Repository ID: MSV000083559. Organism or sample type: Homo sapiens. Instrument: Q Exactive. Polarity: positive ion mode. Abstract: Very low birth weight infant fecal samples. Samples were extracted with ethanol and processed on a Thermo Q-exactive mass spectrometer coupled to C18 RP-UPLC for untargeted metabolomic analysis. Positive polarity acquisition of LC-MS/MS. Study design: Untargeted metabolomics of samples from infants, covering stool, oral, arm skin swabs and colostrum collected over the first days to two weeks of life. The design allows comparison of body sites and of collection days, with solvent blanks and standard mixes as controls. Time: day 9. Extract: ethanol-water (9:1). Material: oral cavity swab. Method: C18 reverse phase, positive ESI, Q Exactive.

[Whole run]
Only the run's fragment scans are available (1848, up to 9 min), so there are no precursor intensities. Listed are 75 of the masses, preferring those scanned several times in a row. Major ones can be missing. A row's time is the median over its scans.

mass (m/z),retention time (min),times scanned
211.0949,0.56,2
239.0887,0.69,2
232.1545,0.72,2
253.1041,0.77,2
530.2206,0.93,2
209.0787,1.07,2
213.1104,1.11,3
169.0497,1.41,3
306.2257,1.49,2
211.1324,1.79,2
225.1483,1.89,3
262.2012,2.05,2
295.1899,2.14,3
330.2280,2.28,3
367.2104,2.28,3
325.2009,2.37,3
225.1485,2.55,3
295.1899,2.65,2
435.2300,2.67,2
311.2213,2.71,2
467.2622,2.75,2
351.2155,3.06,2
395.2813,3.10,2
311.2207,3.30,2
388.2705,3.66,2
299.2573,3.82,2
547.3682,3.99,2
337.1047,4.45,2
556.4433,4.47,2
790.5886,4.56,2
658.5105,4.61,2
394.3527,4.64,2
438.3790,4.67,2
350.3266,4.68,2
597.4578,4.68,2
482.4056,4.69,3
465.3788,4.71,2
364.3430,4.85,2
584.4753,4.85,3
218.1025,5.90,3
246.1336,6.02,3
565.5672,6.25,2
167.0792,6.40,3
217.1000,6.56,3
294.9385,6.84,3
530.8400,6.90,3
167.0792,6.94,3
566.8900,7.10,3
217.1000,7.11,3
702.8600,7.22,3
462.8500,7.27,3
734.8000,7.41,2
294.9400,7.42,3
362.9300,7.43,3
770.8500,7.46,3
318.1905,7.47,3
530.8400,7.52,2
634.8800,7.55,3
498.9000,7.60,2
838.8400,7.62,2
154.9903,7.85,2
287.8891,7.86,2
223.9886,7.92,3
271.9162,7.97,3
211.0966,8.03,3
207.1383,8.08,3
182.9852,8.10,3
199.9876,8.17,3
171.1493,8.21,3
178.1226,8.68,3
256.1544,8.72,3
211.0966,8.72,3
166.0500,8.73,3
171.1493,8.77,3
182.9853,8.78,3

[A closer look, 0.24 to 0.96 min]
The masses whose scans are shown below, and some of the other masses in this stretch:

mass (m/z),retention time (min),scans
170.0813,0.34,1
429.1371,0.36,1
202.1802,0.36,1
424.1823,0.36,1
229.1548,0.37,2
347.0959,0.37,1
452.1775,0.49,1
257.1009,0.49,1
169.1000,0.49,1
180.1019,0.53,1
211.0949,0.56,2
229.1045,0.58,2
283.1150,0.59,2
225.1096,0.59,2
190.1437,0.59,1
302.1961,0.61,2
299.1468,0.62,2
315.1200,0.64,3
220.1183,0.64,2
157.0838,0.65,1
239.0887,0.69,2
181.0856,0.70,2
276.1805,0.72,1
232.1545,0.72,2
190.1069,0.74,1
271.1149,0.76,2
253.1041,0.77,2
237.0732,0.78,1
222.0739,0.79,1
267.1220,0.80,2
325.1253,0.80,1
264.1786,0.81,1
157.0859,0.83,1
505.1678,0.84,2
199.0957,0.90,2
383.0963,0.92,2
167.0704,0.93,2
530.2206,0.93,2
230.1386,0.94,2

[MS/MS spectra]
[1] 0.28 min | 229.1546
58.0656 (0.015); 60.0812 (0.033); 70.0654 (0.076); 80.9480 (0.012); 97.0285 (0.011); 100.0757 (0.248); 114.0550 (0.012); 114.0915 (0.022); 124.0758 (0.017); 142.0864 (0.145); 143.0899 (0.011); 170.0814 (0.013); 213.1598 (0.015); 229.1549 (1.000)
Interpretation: [M]+ of C11H21N2O3; best candidate, uncertain: Tmap, CC(C(=O)N1CCCC1C(=O)[O-])[N+](C)(C)C. (p = 0.66).
Chance of each structure for C11H20N2O3 [M]+:
- 66% Tmap, CC(C(=O)N1CCCC1C(=O)[O-])[N+](C)(C)C
- 34% not listed
Peak assignments:
- 58.0656: C3H8N+
- 60.0812: C3H10N+
- 70.0654: C4H8N+
- 97.0285: C5H5O2+
- 100.0757: C5H10NO+
- 114.0550: C5H8NO2+
- 114.0915: C6H12NO+
- 124.0758: C7H10NO+
- 142.0864: C7H12NO2+
- 170.0814: C8H12NO3+
- 229.1549: C11H21N2O3+ (precursor)

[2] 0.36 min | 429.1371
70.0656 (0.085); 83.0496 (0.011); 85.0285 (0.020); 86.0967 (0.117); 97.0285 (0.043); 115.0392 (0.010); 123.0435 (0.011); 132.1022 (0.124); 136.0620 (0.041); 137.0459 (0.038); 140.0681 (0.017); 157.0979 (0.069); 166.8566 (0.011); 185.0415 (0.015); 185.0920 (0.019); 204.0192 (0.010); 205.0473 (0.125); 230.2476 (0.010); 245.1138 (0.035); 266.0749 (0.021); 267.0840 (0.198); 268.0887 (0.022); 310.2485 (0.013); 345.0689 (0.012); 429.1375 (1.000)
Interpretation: Mass differences fit C6H10O5 to 267.0840. Fragments with one fitting formula: 115.0392 C5H7O3+, 86.0967 C5H12N+, 85.0285 C4H5O2+, 83.0496 C5H7O+, 70.0656 C4H8N+. Often a marker: 86.0967 (leucine or isoleucine immonium), 70.0656 (proline immonium); isomers are possible.

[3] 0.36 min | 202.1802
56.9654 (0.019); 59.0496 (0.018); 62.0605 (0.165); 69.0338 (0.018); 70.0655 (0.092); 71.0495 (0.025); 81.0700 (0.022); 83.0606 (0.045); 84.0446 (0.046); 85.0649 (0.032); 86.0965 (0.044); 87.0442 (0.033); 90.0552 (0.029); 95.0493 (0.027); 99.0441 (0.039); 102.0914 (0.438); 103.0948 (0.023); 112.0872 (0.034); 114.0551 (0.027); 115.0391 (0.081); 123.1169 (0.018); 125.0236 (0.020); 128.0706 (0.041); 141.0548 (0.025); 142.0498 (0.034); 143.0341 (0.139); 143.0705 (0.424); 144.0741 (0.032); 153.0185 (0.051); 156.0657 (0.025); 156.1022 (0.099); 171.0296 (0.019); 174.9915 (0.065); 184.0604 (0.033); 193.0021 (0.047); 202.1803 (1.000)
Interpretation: Ion C11H24NO2+, likely [M+H]+ of C11H23NO2; structure open.

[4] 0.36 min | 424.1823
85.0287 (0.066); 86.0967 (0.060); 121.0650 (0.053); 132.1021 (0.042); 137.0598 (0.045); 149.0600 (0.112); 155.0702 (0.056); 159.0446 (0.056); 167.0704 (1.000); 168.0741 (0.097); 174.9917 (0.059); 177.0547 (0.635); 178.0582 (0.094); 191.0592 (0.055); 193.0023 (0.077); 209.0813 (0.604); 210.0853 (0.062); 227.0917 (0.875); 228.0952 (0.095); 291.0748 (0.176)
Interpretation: Ion C17H30NO11+, likely [M+NH4]+ of C17H26O11; structure open. (p = 0.97).
Chance of each structure for C17H26O11 [M+NH4]+:
- 15% COc1cc(C(O)C(O)CO)cc(OC)c1OC1OC(CO)C(O)C(O)C1O
- 13% COc1cc(C(O)C(CO)OC2OC(CO)C(O)C(O)C2O)cc(OC)c1O
- 12% COc1cc(C(OC2OC(CO)C(O)C(O)C2O)C(O)CO)cc(OC)c1O
- 3% COc1cc(C(O)C(O)COC2OC(CO)C(O)C(O)C2O)cc(OC)c1O
- 57% not listed
Peak assignments:
- 85.0287: C4H5O2+
- 121.0650: C8H9O+
- 137.0598: C8H9O2+
- 149.0600: C9H9O2+
- 155.0702: C8H11O3+
- 159.0446: C10H7O2+
- 167.0704: C9H11O3+
- 177.0547: C10H9O3+
- 209.0813: C11H13O4+
- 227.0917: C11H15O5+
- 291.0748: C14H13NO6+•

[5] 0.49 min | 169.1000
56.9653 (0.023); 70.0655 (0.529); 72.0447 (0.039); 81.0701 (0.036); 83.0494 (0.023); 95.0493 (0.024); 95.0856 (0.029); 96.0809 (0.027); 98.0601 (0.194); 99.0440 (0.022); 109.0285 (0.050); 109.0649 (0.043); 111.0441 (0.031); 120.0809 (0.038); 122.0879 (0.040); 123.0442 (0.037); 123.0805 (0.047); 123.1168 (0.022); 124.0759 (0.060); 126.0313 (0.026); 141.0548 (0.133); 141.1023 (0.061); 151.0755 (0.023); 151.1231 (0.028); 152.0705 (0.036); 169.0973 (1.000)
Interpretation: Fragments with one fitting formula: 95.0856 C7H11+, 81.0701 C6H9+.

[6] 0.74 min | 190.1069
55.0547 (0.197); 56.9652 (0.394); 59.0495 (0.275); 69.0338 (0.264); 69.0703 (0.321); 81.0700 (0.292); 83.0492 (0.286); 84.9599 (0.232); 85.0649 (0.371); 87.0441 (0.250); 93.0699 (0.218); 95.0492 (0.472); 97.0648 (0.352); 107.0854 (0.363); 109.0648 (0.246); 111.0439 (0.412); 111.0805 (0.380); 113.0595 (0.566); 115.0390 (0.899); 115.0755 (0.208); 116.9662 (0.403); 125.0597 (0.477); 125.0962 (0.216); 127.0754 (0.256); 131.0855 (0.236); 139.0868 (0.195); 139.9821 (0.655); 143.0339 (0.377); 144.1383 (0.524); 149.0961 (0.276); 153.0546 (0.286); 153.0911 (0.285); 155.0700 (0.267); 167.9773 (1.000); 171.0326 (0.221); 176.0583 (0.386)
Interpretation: Ion C8H16NO4+, likely [M+NH4]+ of C8H12O4; structure open. (p = 0.90).
Peak assignments:
- 55.0547: C4H7+
- 59.0495: C3H7O+
- 69.0338: C4H5O+
- 69.0703: C5H9+
- 81.0700: C6H9+
- 83.0492: C5H7O+
- 85.0649: C5H9O+
- 87.0441: C4H7O2+
- 93.0699: C7H9+
- 95.0492: C6H7O+
- 97.0648: C6H9O+
- 109.0648: C7H9O+
- 111.0439: C6H7O2+
- 111.0805: C7H11O+
- 113.0595: C6H9O2+
- 115.0390: C5H7O3+
- 115.0755: C6H11O2+
- 125.0597: C7H9O2+
- 127.0754: C7H11O2+
- 155.0700: C8H11O3+

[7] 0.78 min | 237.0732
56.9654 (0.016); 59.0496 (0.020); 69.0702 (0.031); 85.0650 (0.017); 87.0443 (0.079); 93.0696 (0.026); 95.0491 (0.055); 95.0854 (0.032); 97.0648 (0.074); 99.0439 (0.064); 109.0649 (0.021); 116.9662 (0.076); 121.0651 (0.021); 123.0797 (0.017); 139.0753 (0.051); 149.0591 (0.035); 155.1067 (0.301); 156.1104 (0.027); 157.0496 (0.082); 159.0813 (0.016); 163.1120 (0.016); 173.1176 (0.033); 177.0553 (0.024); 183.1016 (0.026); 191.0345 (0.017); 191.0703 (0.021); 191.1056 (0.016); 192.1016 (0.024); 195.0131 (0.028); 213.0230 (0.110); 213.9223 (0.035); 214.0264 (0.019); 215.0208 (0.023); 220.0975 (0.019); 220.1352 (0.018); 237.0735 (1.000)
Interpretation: Best ion formula, uncertain: C10H14NaO5+. This scan alone may not settle the call.

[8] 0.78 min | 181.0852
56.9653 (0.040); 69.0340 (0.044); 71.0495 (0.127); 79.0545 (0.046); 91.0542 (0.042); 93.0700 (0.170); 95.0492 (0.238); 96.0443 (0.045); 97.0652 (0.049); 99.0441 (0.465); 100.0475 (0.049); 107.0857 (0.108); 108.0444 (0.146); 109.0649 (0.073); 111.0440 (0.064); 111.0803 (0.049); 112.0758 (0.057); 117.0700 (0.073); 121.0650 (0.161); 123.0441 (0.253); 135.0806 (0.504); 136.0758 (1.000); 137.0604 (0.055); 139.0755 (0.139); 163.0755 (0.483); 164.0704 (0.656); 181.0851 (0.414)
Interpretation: Composition C10H13O3+; not identified further. This scan alone may not settle the call. (p = 0.91).
Peak assignments:
- 69.0340: C4H5O+
- 71.0495: C4H7O+
- 79.0545: C6H7+
- 91.0542: C7H7+
- 93.0700: C7H9+
- 95.0492: C6H7O+
- 97.0652: C6H9O+
- 99.0441: C5H7O2+
- 107.0857: C8H11+
- 109.0649: C7H9O+
- 111.0440: C6H7O2+
- 111.0803: C7H11O+
- 117.0700: C9H9+
- 121.0650: C8H9O+
- 123.0441: C7H7O2+
- 135.0806: C9H11O+
- 137.0604: C8H9O2+
- 139.0755: C8H11O2+
- 163.0755: C10H11O2+
- 181.0851: C10H13O3+ (precursor)

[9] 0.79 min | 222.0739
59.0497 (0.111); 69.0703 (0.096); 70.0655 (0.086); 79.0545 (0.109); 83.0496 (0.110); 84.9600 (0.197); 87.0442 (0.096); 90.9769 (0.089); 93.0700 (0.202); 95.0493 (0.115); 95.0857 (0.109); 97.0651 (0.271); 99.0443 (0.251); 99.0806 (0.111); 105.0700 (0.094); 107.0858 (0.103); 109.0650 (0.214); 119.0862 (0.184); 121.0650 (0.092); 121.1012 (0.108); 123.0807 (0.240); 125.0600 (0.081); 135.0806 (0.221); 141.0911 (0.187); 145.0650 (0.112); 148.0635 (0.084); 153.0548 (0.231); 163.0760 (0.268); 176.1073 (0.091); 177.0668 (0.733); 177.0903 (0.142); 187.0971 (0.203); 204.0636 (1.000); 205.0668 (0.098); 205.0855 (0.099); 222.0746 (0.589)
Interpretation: Ion C9H13NNaO4+, likely [M+Na]+ of C9H13NO4; structure open. This scan alone may not settle the call. (p = 0.73).
Peak assignments:
- 59.0497: C3H7O+
- 69.0703: C5H9+
- 70.0655: C4H8N+
- 79.0545: C6H7+
- 83.0496: C5H7O+
- 87.0442: C4H7O2+
- 93.0700: C7H9+
- 95.0493: C6H7O+
- 95.0857: C7H11+
- 97.0651: C6H9O+
- 99.0443: C5H7O2+
- 99.0806: C6H11O+
- 105.0700: C8H9+
- 107.0858: C8H11+
- 109.0650: C7H9O+
- 119.0862: C9H11+
- 121.0650: C8H9O+
- 125.0600: C7H9O2+
- 135.0806: C9H11O+
- 141.0911: C8H13O2+
- 153.0548: C8H9O3+
- 204.0636: C9H11NNaO3+
- 222.0746: C9H13NNaO4+ (precursor)

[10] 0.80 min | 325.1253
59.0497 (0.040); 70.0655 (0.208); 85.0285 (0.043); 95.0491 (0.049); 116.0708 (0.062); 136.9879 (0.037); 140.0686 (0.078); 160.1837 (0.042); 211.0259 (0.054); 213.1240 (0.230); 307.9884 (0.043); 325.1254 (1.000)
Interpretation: Fragments with one fitting formula: 116.0708 C5H10NO2+, 85.0285 C4H5O2+, 70.0655 C4H8N+, 59.0497 C3H7O+. Often a marker: 70.0655 (proline immonium); isomers are possible.

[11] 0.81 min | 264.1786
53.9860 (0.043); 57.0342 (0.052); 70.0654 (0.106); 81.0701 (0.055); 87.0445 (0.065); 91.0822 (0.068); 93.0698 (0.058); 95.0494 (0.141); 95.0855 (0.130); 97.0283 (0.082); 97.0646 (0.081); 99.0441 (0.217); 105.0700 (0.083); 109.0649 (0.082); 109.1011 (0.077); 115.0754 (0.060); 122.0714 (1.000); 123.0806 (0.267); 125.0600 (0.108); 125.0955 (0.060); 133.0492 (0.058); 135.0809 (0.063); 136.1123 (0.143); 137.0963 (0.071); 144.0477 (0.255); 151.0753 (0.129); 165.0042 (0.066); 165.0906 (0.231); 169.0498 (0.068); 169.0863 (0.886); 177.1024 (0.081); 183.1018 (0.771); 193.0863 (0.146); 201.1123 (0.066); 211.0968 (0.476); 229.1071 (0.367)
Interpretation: Best ion formula, uncertain: C12H26NO5+. This ion alone may not settle the call. (p = 0.62).
Peak assignments:
- 57.0342: C3H5O+
- 70.0654: C4H8N+
- 81.0701: C6H9+
- 87.0445: C4H7O2+
- 93.0698: C7H9+
- 95.0494: C6H7O+
- 95.0855: C7H11+
- 97.0283: C5H5O2+
- 97.0646: C6H9O+
- 99.0441: C5H7O2+
- 105.0700: C8H9+
- 109.0649: C7H9O+
- 109.1011: C8H13+
- 115.0754: C6H11O2+
- 125.0600: C7H9O2+
- 133.0492: C5H9O4+
- 135.0809: C9H11O+
- 136.1123: C9H14N+
- 137.0963: C9H13O+
- 151.0753: C9H11O2+
- 165.0906: C10H13O2+
- 169.0863: C9H13O3+
- 183.1018: C10H15O3+
- 201.1123: C10H17O4+

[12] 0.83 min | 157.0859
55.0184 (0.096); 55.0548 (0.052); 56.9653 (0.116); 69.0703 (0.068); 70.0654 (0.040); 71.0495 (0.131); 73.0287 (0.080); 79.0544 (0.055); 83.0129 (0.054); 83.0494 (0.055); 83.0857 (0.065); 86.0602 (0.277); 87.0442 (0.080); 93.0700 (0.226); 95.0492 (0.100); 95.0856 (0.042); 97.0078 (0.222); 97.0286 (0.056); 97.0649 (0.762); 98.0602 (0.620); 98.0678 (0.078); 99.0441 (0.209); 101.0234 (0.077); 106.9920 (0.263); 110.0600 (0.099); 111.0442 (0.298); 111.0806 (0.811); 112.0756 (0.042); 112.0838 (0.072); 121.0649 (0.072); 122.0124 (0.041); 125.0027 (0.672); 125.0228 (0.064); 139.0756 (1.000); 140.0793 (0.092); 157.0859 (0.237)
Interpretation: Ion C8H13O3+, likely [M+H]+ of C8H12O3; structure open. (p = 0.85).
Chance of each structure for C8H12O3 [M+H]+:
- 14% 6-(2-oxopropyl)oxan-2-one, CC(=O)CC1CCCC(=O)O1
- 8% 5-butanoyloxolan-2-one, CCCC(=O)C1CCC(=O)O1
- 4% 3-(3-oxobutyl)oxolan-2-one, CC(=O)CCC1CCOC1=O
- 74% not listed
Peak assignments:
- 55.0184: C3H3O+
- 55.0548: C4H7+
- 69.0703: C5H9+
- 71.0495: C4H7O+
- 73.0287: C3H5O2+
- 79.0544: C6H7+
- 83.0129: C4H3O2+
- 83.0494: C5H7O+
- 83.0857: C6H11+
- 87.0442: C4H7O2+
- 93.0700: C7H9+
- 95.0492: C6H7O+
- 95.0856: C7H11+
- 97.0286: C5H5O2+
- 97.0649: C6H9O+
- 99.0441: C5H7O2+
- 101.0234: C4H5O3+
- 111.0442: C6H7O2+
- 111.0806: C7H11O+
- 121.0649: C8H9O+
- 139.0756: C8H11O2+
- 157.0859: C8H13O3+ (precursor)

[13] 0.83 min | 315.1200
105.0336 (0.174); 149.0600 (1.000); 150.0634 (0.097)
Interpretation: Best ion formula, uncertain: C16H20NaO5+. May be an in-source fragment. (p = 0.60).
Peak assignments:
- 105.0336: C7H5O+
- 149.0600: C9H9O2+

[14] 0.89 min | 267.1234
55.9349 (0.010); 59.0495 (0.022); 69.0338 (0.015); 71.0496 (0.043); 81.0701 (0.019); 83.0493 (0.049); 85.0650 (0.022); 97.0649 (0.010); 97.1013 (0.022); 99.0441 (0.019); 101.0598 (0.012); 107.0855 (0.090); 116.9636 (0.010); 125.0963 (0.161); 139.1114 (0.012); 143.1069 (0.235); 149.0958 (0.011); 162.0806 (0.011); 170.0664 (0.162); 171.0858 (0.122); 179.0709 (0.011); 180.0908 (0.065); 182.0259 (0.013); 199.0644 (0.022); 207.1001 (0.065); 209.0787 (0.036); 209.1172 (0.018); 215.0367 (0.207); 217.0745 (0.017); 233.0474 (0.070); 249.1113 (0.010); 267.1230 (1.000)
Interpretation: Best ion formula, uncertain: C14H19O5+. This scan alone may not settle the call.

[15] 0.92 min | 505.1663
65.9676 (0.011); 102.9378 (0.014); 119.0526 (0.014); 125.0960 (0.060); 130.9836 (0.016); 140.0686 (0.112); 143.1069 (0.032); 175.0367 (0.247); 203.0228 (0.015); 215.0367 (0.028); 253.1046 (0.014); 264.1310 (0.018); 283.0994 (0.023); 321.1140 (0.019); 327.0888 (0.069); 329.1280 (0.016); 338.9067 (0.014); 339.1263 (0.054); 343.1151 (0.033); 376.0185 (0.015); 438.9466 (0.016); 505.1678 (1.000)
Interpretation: Ion C23H30NaO11+, likely [M+Na]+ of C23H30O11; structure open. This scan alone may not settle the call. (p = 0.71).
Chance of each structure for C23H30O11 [M+Na]+:
- 11% COc1cc(C(CO)C(O)c2ccc(OC3OC(CO)C(O)C(O)C3O)c(OC)c2)ccc1O
- 89% not listed
Peak assignments:
- 143.1069: C8H15O2+
- 175.0367: C8H8NaO3+
- 253.1046: C11H18NaO5+
- 327.0888: C9H20NaO11+
- 339.1263: C11H24NaO10+
- 343.1151: C17H20NaO6+
- 505.1678: C23H30NaO11+ (precursor)

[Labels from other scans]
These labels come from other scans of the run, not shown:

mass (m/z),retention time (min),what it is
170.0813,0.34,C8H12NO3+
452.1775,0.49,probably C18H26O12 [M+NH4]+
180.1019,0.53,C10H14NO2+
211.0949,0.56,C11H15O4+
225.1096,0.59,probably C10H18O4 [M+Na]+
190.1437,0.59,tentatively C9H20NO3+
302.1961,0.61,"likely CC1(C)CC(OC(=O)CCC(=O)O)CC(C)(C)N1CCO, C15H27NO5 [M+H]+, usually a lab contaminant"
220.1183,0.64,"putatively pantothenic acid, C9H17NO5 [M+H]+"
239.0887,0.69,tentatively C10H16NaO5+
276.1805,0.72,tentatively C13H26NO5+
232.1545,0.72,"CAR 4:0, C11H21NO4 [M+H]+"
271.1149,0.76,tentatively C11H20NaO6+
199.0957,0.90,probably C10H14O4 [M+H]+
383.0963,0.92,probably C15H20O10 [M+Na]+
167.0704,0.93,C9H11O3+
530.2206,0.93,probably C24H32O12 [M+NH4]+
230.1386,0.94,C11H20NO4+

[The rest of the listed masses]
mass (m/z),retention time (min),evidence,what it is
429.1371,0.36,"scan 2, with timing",probably [M+Na]+ of the molecule that gives 424.1823 (C17H26O11)
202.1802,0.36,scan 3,probably C11H23NO2 [M+H]+
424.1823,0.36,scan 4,probably C17H26O11 [M+NH4]+
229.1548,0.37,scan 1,"tentatively Tmap, C11H21N2O3 [M]+"
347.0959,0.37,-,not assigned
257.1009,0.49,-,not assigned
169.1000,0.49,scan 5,not assigned
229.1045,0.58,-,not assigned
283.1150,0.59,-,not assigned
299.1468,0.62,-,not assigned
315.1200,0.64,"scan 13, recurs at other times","tentatively C16H20NaO5+ (perhaps background, or a peak's tail)"
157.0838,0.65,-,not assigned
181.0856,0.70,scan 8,probably C10H13O3+
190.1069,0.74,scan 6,probably C8H12O4 [M+NH4]+
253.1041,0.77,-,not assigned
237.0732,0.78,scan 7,tentatively C10H14NaO5+
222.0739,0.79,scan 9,probably C9H13NO4 [M+Na]+
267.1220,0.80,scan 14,tentatively C14H19O5+
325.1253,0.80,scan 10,not assigned
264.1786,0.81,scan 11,tentatively C12H26NO5+
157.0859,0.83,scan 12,probably C8H12O3 [M+H]+
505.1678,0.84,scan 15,probably C23H30O11 [M+Na]+

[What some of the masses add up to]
- At 0.36 min, 2 masses probably come from one molecule, C17H26O11: 424.1823 [M+NH4]+ and 429.1371 [M+Na]+.